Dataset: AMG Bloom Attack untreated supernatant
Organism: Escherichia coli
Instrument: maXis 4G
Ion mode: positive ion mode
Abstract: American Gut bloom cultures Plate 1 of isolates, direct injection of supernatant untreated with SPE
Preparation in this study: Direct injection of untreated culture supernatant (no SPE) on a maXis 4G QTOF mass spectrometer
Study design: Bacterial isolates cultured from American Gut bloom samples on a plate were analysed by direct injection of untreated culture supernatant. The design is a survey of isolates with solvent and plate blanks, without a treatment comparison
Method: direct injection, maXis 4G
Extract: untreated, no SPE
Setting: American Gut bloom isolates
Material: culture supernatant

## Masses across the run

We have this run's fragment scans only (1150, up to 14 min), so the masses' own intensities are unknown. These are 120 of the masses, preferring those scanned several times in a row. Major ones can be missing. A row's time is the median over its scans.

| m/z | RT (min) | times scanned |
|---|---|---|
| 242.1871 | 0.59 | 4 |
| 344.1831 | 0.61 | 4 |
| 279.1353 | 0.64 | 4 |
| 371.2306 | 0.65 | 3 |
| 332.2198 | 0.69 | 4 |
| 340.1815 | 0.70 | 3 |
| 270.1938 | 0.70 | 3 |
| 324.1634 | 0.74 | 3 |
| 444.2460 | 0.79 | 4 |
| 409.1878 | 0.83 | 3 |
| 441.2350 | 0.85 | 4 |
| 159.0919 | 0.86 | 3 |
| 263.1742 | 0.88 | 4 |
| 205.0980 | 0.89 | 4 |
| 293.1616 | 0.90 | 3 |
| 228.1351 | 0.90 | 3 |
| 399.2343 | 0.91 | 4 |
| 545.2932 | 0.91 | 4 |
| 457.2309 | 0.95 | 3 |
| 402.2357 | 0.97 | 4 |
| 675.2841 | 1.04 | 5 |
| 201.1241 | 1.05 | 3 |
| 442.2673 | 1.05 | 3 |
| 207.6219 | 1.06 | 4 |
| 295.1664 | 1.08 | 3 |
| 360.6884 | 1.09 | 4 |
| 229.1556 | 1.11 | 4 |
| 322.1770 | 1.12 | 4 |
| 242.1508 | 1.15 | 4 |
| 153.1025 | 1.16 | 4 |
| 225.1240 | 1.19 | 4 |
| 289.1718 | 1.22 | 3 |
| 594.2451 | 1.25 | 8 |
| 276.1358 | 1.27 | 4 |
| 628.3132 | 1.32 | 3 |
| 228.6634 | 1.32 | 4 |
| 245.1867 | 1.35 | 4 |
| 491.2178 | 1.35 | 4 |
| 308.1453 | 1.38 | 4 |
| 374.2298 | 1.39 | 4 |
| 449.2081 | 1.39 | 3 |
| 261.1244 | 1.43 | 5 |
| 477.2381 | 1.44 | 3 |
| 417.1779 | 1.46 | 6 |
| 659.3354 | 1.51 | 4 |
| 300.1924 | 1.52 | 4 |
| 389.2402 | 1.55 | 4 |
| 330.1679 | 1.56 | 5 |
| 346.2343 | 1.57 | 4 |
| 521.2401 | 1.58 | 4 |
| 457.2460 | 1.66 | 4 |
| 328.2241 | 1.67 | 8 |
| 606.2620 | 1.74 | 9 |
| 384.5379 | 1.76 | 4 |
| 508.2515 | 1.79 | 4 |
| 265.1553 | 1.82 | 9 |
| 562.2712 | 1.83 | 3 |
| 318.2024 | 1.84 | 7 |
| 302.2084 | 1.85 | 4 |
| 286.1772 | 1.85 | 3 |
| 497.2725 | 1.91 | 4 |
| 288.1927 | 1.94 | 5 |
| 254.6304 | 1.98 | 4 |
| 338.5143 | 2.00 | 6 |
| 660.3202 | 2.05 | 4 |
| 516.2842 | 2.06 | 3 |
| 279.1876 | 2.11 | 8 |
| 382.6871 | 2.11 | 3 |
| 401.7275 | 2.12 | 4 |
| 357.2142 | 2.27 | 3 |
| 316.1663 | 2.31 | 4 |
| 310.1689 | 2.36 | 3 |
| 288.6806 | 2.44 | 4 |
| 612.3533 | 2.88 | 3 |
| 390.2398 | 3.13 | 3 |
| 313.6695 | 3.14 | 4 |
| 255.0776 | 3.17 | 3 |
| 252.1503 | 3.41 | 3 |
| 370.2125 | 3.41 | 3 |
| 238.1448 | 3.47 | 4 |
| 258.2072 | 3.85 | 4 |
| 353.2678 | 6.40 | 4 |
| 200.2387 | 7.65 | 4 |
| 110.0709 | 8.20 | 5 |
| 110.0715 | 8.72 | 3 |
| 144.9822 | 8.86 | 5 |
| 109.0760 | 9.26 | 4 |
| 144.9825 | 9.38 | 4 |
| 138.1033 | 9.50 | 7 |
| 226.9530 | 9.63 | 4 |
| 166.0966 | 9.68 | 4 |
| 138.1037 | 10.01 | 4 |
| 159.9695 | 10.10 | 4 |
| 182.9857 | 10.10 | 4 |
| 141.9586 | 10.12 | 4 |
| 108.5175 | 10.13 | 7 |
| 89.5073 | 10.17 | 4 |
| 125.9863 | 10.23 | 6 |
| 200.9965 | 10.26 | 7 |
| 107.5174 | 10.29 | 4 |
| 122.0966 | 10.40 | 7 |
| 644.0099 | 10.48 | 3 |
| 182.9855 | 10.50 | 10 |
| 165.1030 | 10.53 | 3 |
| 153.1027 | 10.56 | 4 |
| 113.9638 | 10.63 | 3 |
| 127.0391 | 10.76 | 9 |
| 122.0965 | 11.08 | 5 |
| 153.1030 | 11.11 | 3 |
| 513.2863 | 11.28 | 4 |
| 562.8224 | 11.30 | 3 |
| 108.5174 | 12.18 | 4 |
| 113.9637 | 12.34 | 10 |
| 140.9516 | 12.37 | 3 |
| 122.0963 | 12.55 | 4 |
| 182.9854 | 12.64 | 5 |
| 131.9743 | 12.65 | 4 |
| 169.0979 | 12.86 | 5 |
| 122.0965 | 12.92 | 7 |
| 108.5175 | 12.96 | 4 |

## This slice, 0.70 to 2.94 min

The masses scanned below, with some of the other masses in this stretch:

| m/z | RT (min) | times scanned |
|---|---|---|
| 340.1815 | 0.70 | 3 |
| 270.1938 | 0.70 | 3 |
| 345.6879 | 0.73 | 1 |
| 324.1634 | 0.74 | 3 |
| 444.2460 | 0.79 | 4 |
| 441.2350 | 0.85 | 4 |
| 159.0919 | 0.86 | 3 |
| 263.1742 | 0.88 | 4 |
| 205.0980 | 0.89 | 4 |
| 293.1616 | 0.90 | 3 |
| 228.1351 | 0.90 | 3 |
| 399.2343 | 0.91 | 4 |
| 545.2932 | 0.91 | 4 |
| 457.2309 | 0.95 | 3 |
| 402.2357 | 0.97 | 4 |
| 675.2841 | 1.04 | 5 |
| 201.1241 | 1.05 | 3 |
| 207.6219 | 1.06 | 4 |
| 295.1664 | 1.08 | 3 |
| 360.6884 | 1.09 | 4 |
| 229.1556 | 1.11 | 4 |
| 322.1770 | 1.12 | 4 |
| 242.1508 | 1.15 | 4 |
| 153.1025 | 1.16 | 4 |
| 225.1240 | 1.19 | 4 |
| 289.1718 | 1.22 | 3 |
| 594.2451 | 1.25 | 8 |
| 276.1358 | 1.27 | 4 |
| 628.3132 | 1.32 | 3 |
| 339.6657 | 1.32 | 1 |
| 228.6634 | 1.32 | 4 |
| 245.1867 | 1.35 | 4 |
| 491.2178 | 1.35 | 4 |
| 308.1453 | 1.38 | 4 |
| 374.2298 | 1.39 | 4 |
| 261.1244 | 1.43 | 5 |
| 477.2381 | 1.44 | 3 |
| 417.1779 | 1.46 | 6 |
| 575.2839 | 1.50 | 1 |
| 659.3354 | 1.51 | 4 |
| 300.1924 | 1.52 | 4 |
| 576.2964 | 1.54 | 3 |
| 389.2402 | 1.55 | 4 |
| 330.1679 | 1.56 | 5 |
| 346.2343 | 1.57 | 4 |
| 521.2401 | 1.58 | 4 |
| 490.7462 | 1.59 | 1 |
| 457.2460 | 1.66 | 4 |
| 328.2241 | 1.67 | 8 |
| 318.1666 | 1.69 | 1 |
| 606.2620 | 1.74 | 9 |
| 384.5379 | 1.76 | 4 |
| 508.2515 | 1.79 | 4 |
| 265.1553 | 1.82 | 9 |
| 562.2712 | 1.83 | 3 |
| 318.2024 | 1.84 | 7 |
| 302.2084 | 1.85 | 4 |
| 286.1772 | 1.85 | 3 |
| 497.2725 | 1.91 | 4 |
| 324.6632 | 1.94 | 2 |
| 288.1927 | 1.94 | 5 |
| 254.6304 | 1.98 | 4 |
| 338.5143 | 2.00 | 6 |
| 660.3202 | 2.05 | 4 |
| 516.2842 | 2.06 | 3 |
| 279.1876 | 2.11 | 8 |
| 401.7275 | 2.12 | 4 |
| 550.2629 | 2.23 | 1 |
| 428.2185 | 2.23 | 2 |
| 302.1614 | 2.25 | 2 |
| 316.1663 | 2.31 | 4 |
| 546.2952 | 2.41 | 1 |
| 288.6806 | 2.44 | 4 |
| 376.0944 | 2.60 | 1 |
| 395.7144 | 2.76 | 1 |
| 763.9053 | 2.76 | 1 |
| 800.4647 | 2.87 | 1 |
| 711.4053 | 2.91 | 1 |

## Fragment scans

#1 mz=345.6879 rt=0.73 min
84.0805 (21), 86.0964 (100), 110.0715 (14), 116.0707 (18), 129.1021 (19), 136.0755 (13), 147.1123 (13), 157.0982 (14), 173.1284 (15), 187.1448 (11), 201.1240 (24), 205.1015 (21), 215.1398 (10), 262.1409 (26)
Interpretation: By mass alone: 116.0707 C5H10NO2+, 86.0964 C5H12N+, 84.0805 C5H10N+.

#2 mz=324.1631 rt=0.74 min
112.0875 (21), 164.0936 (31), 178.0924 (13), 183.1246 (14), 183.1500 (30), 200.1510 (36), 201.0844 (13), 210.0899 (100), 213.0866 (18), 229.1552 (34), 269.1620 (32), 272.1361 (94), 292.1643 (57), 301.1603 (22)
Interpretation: No confident match or formula.

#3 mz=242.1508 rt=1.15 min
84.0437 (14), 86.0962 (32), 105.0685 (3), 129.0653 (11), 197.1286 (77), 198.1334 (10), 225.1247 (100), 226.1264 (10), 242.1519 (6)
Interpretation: [M+H]+ of C11H19N3O3; a weak lead is CC(C)CC1NC(=O)C(CCC(N)=O)NC1=O or something close to it. Confidence 0.62.
Annotated peaks: 242.1519 C11H20N3O3+ (precursor); 225.1247 C11H17N2O3+ loss of NH3; 197.1286 C10H17N2O2+ loss of CH3NO; 129.0653 C5H9N2O2+ loss of C6H11NO; 86.0962 C5H12N+ loss of C6H8N2O3; 84.0437 C4H6NO+ loss of C7H14N2O2

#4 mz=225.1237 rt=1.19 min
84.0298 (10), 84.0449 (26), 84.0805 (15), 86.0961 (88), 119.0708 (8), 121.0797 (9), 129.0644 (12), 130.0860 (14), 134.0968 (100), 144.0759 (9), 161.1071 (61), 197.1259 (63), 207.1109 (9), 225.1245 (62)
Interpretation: Comes out with scan 3, and together they fit one molecule, C11H19N3O3, as [M+H]+ there and [M+H-NH3]+ here. So this ion is probably C11H17N2O3+.
Annotated peaks: 225.1245 C11H17N2O3+ (precursor); 161.1071 C10H13N2+ loss of CH2O2 + H2O; 134.0968 C9H12N+ loss of C2H5NO3; 130.0860 C6H12NO2+ loss of C5H5NO; 119.0708 C5H11O3+ loss of C6H6N2; 86.0961 C5H12N+ loss of C6H5NO3; 84.0805 C5H10N+ loss of C6H7NO3; 84.0449 C4H6NO+ loss of C7H11NO2

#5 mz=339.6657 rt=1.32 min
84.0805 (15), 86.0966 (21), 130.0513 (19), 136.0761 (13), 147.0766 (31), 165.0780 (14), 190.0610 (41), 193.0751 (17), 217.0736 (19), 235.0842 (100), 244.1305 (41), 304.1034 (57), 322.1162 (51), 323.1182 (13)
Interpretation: By mass alone: 136.0761 C8H10NO+, 86.0966 C5H12N+, 84.0805 C5H10N+.

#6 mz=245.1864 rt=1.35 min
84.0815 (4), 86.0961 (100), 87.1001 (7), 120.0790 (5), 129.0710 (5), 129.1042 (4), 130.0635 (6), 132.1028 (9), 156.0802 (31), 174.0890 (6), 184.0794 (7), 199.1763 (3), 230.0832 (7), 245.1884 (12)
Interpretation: [M+H]+ of C12H24N2O3; probably Leucylleucine, CC(C)CC(N)C(=O)NC(CC(C)C)C(=O)O or a near isomer. Confidence 0.74. Class: Carboxylic acids and derivatives.
Annotated peaks: 245.1884 C12H25N2O3+ (precursor); 132.1028 C6H14NO2+ loss of C6H11NO; 129.0710 C10H9+; 86.0961 C5H12N+ loss of C7H13NO3

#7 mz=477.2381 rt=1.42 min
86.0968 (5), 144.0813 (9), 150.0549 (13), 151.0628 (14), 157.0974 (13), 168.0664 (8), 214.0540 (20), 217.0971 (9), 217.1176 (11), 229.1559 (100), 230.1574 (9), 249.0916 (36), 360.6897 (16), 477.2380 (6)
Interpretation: C20H37N4O7S+; most likely C20H36N4O7S as [M+H]+. No structure assigned. This scan alone may not settle the call. Confidence 0.83.
Ranked candidates for C20H36N4O7S [M+H]+: CCC(C)C(NC(=O)C1CCCN1C(=O)C(CCS(C)=O)NC(=O)C(N)C(C)O)C(=O)O (in silico) (7%); CC(C)CC(NC(=O)C1CCCN1C(=O)C(CCS(C)=O)NC(=O)C(N)C(C)O)C(=O)O (in silico) (3%); other (90%)
Annotated peaks: 477.2380 C20H37N4O7S+ (precursor); 229.1559 C11H21N2O3+; 217.1176 C9H17N2O4+; 217.0971 C12H13N2O2+; 214.0540 C9H12NO3S+; 168.0664 C8H10NO3+; 157.0974 C7H13N2O2+; 151.0628 C8H9NO2+•; 150.0549 C8H8NO2+; 144.0813 C10H10N+; 86.0968 C5H12N+

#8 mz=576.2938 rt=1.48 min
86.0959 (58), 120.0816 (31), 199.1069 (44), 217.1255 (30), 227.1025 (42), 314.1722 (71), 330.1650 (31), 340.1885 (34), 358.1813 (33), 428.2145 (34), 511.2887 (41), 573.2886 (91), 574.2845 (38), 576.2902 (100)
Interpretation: By mass alone: 120.0816 C8H10N+, 86.0959 C5H12N+.

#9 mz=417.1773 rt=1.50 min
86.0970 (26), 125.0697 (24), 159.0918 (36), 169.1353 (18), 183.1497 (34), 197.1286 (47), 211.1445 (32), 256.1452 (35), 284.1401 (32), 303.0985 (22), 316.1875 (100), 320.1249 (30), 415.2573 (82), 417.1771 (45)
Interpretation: [M+H]+ of C20H24N4O6; probably O=C(O)CC(NC(=O)C(Cc1c[nH]c2ccccc12)NC(=O)C1CCCN1)C(=O)O or a near isomer. Confidence 0.76.
Annotated peaks: 417.1771 C20H25N4O6+ (precursor); 320.1249 C15H18N3O5+ loss of C5H7NO; 316.1875 C17H24N4O2+•; 303.0985 C15H15N2O5+ loss of C5H10N2O; 284.1401 C16H18N3O2+ loss of C4H7NO4; 256.1452 C15H18N3O+ loss of C5H7NO5; 211.1445 C11H19N2O2+; 197.1286 C10H17N2O2+; 183.1497 C10H19N2O+; 159.0918 C10H11N2+; 86.0970 C5H12N+

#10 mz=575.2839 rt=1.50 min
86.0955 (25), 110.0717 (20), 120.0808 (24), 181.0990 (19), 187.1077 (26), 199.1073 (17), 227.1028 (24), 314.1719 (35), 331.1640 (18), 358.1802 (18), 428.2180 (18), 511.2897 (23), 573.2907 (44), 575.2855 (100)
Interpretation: Composition C27H39N6O8+; not identified further. This scan alone may not settle the call. Confidence 0.95.
Annotated peaks: 575.2855 C27H39N6O8+ (precursor); 428.2180 C23H30N3O5+ loss of C4H9N3O3; 358.1802 C24H24NO2+; 314.1719 C14H24N3O5+; 199.1073 C9H15N2O3+; 187.1077 C8H15N2O3+; 120.0808 C8H10N+; 110.0717 C5H8N3+; 86.0955 C5H12N+

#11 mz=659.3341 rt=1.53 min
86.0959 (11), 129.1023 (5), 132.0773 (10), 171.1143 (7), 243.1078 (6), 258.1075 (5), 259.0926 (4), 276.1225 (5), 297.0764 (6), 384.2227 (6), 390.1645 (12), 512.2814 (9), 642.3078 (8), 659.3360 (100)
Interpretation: Losses from the precursor: NH3 to 642.3078. By mass alone: 86.0959 C5H12N+.

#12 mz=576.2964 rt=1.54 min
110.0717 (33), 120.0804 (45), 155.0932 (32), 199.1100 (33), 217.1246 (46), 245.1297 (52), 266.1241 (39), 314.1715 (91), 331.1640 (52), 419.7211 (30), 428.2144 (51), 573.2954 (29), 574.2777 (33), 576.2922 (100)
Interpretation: By mass alone: 120.0804 C8H10N+.

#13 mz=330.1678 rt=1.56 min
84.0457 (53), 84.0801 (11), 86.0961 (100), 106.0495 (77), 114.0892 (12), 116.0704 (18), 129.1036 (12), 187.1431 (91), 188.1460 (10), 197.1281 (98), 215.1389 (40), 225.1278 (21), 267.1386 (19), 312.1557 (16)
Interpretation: Best ion formula, uncertain: C14H24N3O6+. Confidence 0.59.
Annotated peaks: 312.1557 C14H22N3O5+ loss of H2O; 215.1389 C10H19N2O3+ loss of C4H5NO3; 197.1281 C10H17N2O2+ loss of C4H7NO4; 187.1431 C9H19N2O2+ loss of C5H5NO4; 116.0704 C5H10NO2+; 106.0495 C3H8NO3+; 86.0961 C5H12N+; 84.0801 C5H10N+

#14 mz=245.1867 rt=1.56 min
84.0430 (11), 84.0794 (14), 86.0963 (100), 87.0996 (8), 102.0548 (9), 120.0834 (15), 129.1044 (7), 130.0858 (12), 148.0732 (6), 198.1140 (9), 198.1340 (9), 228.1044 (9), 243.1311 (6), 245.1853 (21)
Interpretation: C12H25N2O3+; most likely C12H24N2O3 as [M+H]+. No structure assigned. Confidence 0.83. Class: Carboxylic acids and derivatives.
Ranked candidates for C12H24N2O3 [M+H]+: Leucylleucine, CC(C)CC(N)C(=O)NC(CC(C)C)C(=O)O (8%); H-Leu-Ile-OH, CCC(C)C(NC(=O)C(N)CC(C)C)C(=O)O (4%); other (88%)
Annotated peaks: 245.1853 C12H25N2O3+ (precursor); 130.0858 C6H12NO2+ loss of C6H13NO; 102.0548 C4H8NO2+ loss of C8H17NO; 86.0963 C5H12N+ loss of C7H13NO3

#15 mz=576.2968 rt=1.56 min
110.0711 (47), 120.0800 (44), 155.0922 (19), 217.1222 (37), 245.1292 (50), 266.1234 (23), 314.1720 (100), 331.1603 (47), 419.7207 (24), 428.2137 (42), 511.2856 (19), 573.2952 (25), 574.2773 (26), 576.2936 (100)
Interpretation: By mass alone: 155.0922 C6H11N4O+, 110.0711 C5H8N3+.

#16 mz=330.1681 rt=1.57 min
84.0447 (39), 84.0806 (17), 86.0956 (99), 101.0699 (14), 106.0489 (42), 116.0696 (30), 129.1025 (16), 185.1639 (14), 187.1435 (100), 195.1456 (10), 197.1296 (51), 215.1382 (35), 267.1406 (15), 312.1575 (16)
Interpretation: Best ion formula, uncertain: C14H24N3O6+. Confidence 0.59.
Annotated peaks: 312.1575 C14H22N3O5+ loss of H2O; 215.1382 C10H19N2O3+ loss of C4H5NO3; 197.1296 C10H17N2O2+ loss of C4H7NO4; 187.1435 C9H19N2O2+ loss of C5H5NO4; 185.1639 C10H21N2O+ loss of C4H3NO5; 129.1025 C6H13N2O+; 116.0696 C5H10NO2+; 106.0489 C3H8NO3+; 86.0956 C5H12N+; 84.0806 C5H10N+; 84.0447 C4H6NO+

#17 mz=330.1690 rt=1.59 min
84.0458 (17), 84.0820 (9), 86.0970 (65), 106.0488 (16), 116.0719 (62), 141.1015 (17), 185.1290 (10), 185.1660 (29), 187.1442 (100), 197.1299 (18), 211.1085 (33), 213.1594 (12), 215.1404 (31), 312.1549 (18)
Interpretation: Best ion formula, uncertain: C14H24N3O6+. This scan alone may not settle the call. Confidence 0.53.
Annotated peaks: 312.1549 C14H22N3O5+ loss of H2O; 215.1404 C10H19N2O3+ loss of C4H5NO3; 213.1594 C11H21N2O2+ loss of C3H3NO4; 211.1085 C10H15N2O3+ loss of C4H9NO3; 187.1442 C9H19N2O2+ loss of C5H5NO4; 185.1660 C10H21N2O+ loss of C4H3NO5; 185.1290 C9H17N2O2+ loss of C5H7NO4; 141.1015 C7H13N2O+ loss of C7H11NO5; 86.0970 C5H12N+

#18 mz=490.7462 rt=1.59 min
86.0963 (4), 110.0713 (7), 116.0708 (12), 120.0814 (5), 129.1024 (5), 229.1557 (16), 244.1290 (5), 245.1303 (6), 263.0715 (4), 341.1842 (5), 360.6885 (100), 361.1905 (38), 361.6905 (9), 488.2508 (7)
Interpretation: By mass alone: 120.0814 C8H10N+, 116.0708 C5H10NO2+.

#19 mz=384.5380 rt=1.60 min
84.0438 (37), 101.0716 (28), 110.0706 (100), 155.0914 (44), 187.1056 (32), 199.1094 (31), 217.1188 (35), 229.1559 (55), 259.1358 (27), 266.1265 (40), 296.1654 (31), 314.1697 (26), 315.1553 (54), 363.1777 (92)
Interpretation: By mass alone: 110.0706 C5H8N3+, 101.0716 C4H9N2O+, 84.0438 C4H6NO+.

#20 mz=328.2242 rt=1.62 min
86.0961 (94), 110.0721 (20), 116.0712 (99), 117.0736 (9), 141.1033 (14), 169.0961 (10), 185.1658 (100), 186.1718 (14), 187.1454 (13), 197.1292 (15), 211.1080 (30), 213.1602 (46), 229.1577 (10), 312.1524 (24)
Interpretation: C16H30N3O4+; most likely C16H29N3O4 as [M+H]+. No structure assigned. Confidence 0.94.
Ranked candidates for C16H29N3O4 [M+H]+: Val-Leu-Pro, CC(C)CC(NC(=O)C(N)C(C)C)C(=O)N1CCCC1C(=O)O (29%); Val-Ile-Pro, CCC(C)C(NC(=O)C(N)C(C)C)C(=O)N1CCCC1C(=O)O (14%); Ile-Val-Pro, CCC(C)C(N)C(=O)NC(C(=O)N1CCCC1C(=O)O)C(C)C (6%); Leu-Val-Pro, CC(C)CC(N)C(=O)NC(C(=O)N1CCCC1C(=O)O)C(C)C (5%); other (46%)
Annotated peaks: 229.1577 C14H19N3+•; 213.1602 C11H21N2O2+ loss of C5H9NO2; 211.1080 C10H15N2O3+ loss of C6H15NO; 197.1292 C10H17N2O2+ loss of C6H13NO2; 187.1454 C9H19N2O2+ loss of C7H11NO2; 185.1658 C10H21N2O+ loss of C6H9NO3; 141.1033 C7H13N2O+ loss of C9H17NO3; 116.0712 C5H10NO2+; 110.0721 C5H8N3+; 86.0961 C5H12N+

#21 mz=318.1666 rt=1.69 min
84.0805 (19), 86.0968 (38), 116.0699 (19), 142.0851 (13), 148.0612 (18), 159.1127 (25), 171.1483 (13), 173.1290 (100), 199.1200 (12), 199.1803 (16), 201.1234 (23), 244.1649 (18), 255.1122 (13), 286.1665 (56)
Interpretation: Best ion formula, uncertain: C13H24N3O6+. May be an in-source fragment. Confidence 0.82.
Annotated peaks: 244.1649 C11H22N3O3+ loss of C2H2O3; 201.1234 C9H17N2O3+ loss of C4H7NO3; 199.1803 C11H23N2O+ loss of C2HNO5; 173.1290 C8H17N2O2+ loss of C5H7NO4; 171.1483 C9H19N2O+ loss of C4H5NO5; 159.1127 C7H15N2O2+ loss of C6H9NO4; 148.0612 C5H10NO4+ loss of C8H14N2O2; 116.0699 C5H10NO2+; 86.0968 C5H12N+; 84.0805 C5H10N+

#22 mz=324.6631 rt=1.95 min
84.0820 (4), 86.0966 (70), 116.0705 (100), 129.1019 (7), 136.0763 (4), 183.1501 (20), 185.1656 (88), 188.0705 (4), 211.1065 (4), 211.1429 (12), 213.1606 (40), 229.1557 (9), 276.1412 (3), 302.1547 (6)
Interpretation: By mass alone: 116.0705 C5H10NO2+, 86.0966 C5H12N+.

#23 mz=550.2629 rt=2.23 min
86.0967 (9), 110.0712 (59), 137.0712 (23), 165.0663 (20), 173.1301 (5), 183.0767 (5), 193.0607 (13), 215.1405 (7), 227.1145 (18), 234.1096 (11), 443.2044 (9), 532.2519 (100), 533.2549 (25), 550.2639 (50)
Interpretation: Losses from the precursor: H2O to 532.2519. By mass alone: 86.0967 C5H12N+. Tentative formulas, best first: C23H40N3O12+, score 0.13.

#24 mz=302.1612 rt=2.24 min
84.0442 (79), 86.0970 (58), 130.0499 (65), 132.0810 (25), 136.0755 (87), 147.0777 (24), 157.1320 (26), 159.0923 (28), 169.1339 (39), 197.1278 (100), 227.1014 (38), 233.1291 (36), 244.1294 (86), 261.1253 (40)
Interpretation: By mass alone: 132.0810 C9H10N+, 130.0499 C5H8NO3+, 86.0970 C5H12N+, 84.0442 C4H6NO+.

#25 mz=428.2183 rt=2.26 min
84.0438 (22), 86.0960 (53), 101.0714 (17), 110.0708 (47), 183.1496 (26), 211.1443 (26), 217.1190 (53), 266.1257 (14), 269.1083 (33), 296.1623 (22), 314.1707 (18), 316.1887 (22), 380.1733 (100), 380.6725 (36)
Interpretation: By mass alone: 110.0708 C5H8N3+, 101.0714 C4H9N2O+, 86.0960 C5H12N+, 84.0438 C4H6NO+. Tentative formulas, best first: C23H30N3O5+, score 0.21.

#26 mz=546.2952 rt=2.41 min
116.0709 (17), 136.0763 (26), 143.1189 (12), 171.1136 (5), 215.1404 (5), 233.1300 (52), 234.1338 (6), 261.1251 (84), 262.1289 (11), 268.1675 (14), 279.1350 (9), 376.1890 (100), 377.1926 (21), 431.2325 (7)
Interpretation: [M+H]+ of C27H39N5O7; a weak lead is CC(N)C(=O)NC(C(=O)N1CCCC1C(=O)NC(Cc1ccc(O)cc1)C(=O)N1CCCC1C(=O)O)C(C)C or something close to it. Confidence 0.61.
Annotated peaks: 279.1350 C14H19N2O4+; 261.1251 C14H17N2O3+; 233.1300 C13H17N2O2+; 215.1404 C10H19N2O3+; 171.1136 C8H15N2O2+; 143.1189 C7H15N2O+; 136.0763 C8H10NO+; 116.0709 C5H10NO2+

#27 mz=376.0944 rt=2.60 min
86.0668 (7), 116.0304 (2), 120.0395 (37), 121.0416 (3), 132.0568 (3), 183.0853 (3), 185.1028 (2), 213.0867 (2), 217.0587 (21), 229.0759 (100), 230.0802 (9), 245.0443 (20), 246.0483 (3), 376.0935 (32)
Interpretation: Tentative formulas, best first: C15H17F3N3O3S+, score 0.68. The first would be C15H16F3N3O3S as [M+H]+.

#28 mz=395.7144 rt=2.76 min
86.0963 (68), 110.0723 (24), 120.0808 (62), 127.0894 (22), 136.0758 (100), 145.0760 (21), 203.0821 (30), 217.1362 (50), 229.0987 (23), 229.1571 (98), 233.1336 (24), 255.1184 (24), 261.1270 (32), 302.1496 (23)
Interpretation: By mass alone: 145.0760 C9H9N2+, 120.0808 C8H10N+, 86.0963 C5H12N+.

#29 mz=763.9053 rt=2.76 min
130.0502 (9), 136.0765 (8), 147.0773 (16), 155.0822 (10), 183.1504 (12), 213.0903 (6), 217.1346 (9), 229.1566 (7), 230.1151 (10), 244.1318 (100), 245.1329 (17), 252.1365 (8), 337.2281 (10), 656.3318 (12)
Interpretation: By mass alone: 136.0765 C8H10NO+, 130.0502 C5H8NO3+.

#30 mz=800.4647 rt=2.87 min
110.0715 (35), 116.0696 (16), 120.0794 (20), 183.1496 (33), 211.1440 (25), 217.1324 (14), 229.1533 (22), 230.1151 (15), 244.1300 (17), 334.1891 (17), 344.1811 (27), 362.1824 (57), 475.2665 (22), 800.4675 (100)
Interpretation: By mass alone: 116.0696 C5H10NO2+.

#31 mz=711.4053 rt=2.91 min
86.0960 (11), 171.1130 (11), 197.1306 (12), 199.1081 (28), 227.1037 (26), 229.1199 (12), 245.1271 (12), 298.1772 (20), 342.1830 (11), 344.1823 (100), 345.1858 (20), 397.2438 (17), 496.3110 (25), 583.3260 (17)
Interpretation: By mass alone: 86.0960 C5H12N+.

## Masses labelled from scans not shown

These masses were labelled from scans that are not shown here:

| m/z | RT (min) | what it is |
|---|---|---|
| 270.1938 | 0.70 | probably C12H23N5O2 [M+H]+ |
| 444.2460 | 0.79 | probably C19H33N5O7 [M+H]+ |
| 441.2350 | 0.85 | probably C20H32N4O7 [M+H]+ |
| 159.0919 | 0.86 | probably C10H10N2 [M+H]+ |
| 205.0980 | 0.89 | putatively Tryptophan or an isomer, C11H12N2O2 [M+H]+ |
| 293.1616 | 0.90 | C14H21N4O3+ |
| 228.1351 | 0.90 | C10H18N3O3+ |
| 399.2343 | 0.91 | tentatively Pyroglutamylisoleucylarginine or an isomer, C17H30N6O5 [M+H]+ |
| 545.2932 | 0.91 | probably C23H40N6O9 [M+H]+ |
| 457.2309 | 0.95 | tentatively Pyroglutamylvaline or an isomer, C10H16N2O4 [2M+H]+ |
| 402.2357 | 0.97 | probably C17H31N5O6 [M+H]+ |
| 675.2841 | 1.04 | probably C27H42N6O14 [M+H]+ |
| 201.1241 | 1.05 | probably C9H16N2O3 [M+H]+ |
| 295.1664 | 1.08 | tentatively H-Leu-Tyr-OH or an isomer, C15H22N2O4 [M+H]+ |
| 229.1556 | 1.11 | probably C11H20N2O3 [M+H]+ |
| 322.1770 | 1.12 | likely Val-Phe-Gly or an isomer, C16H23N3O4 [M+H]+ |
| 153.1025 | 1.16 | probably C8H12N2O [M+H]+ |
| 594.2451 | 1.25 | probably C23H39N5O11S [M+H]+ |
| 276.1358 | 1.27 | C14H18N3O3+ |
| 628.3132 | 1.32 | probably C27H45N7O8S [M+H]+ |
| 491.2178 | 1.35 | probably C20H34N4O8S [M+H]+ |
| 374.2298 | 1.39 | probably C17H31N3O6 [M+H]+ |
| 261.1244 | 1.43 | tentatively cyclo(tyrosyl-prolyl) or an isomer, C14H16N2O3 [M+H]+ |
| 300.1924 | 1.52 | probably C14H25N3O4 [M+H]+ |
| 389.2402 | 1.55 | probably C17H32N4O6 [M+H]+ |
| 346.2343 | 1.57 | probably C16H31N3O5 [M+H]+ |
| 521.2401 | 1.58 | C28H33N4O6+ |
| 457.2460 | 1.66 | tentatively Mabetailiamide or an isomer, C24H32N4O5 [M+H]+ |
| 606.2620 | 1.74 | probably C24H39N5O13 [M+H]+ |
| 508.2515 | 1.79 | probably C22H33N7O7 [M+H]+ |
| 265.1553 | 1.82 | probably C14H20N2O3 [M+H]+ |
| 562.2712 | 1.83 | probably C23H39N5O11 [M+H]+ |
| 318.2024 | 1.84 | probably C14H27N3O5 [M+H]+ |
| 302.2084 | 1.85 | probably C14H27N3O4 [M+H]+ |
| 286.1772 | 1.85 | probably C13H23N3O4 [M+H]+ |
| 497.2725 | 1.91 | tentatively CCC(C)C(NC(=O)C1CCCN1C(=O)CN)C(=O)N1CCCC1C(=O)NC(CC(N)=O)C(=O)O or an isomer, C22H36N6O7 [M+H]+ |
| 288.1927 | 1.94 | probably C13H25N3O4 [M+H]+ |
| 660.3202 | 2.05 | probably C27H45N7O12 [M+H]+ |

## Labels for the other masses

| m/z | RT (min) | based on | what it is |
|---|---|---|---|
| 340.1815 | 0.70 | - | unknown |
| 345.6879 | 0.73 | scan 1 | unknown |
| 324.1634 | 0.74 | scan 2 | unknown |
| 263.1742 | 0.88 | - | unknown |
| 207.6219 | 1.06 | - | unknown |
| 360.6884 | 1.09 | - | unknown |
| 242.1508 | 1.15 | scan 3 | tentatively CC(C)CC1NC(=O)C(CCC(N)=O)NC1=O or an isomer, C11H19N3O3 [M+H]+ |
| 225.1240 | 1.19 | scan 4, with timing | probably [M+H-NH3]+ of the molecule that gives 242.1508 (tentatively CC(C)CC1NC(=O)C(CCC(N)=O)NC1=O or an isomer) |
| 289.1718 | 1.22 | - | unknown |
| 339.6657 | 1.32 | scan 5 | unknown |
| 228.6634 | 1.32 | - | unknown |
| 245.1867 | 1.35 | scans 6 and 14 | likely Leucylleucine or an isomer, C12H24N2O3 [M+H]+ |
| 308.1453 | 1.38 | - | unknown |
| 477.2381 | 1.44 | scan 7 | probably C20H36N4O7S [M+H]+ |
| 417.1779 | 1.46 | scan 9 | likely O=C(O)CC(NC(=O)C(Cc1c[nH]c2ccccc12)NC(=O)C1CCCN1)C(=O)O or an isomer, C20H24N4O6 [M+H]+ |
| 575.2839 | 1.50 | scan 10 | probably C27H39N6O8+ |
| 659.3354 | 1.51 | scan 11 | unknown |
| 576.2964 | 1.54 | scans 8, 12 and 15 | unknown |
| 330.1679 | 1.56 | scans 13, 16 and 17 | tentatively C14H24N3O6+ |
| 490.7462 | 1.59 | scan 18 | unknown |
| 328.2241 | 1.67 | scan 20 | probably C16H29N3O4 [M+H]+ |
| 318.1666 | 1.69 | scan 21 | tentatively C13H24N3O6+ |
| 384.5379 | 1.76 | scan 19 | unknown |
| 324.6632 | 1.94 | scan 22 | unknown |
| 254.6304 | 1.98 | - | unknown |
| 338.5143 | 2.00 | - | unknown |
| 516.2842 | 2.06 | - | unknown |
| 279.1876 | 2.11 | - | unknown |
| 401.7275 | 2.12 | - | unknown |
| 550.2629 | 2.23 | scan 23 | unknown |
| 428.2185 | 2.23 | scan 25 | unknown |
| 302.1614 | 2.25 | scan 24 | unknown |
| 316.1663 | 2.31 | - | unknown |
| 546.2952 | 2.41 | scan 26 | tentatively CC(N)C(=O)NC(C(=O)N1CCCC1C(=O)NC(Cc1ccc(O)cc1)C(=O)N1CCCC1C(=O)O)C(C)C or an isomer, C27H39N5O7 [M+H]+ |
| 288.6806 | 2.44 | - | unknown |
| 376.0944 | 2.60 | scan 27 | unknown |
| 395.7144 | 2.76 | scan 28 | unknown |
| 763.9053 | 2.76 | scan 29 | unknown |
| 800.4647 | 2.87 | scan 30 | unknown |
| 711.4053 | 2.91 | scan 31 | unknown |

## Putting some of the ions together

- At 1.15 min, 2 masses probably come from one molecule, tentatively CC(C)CC1NC(=O)C(CCC(N)=O)NC1=O or an isomer (C11H19N3O3): 242.1508 [M+H]+ and 225.1240 [M+H-NH3]+.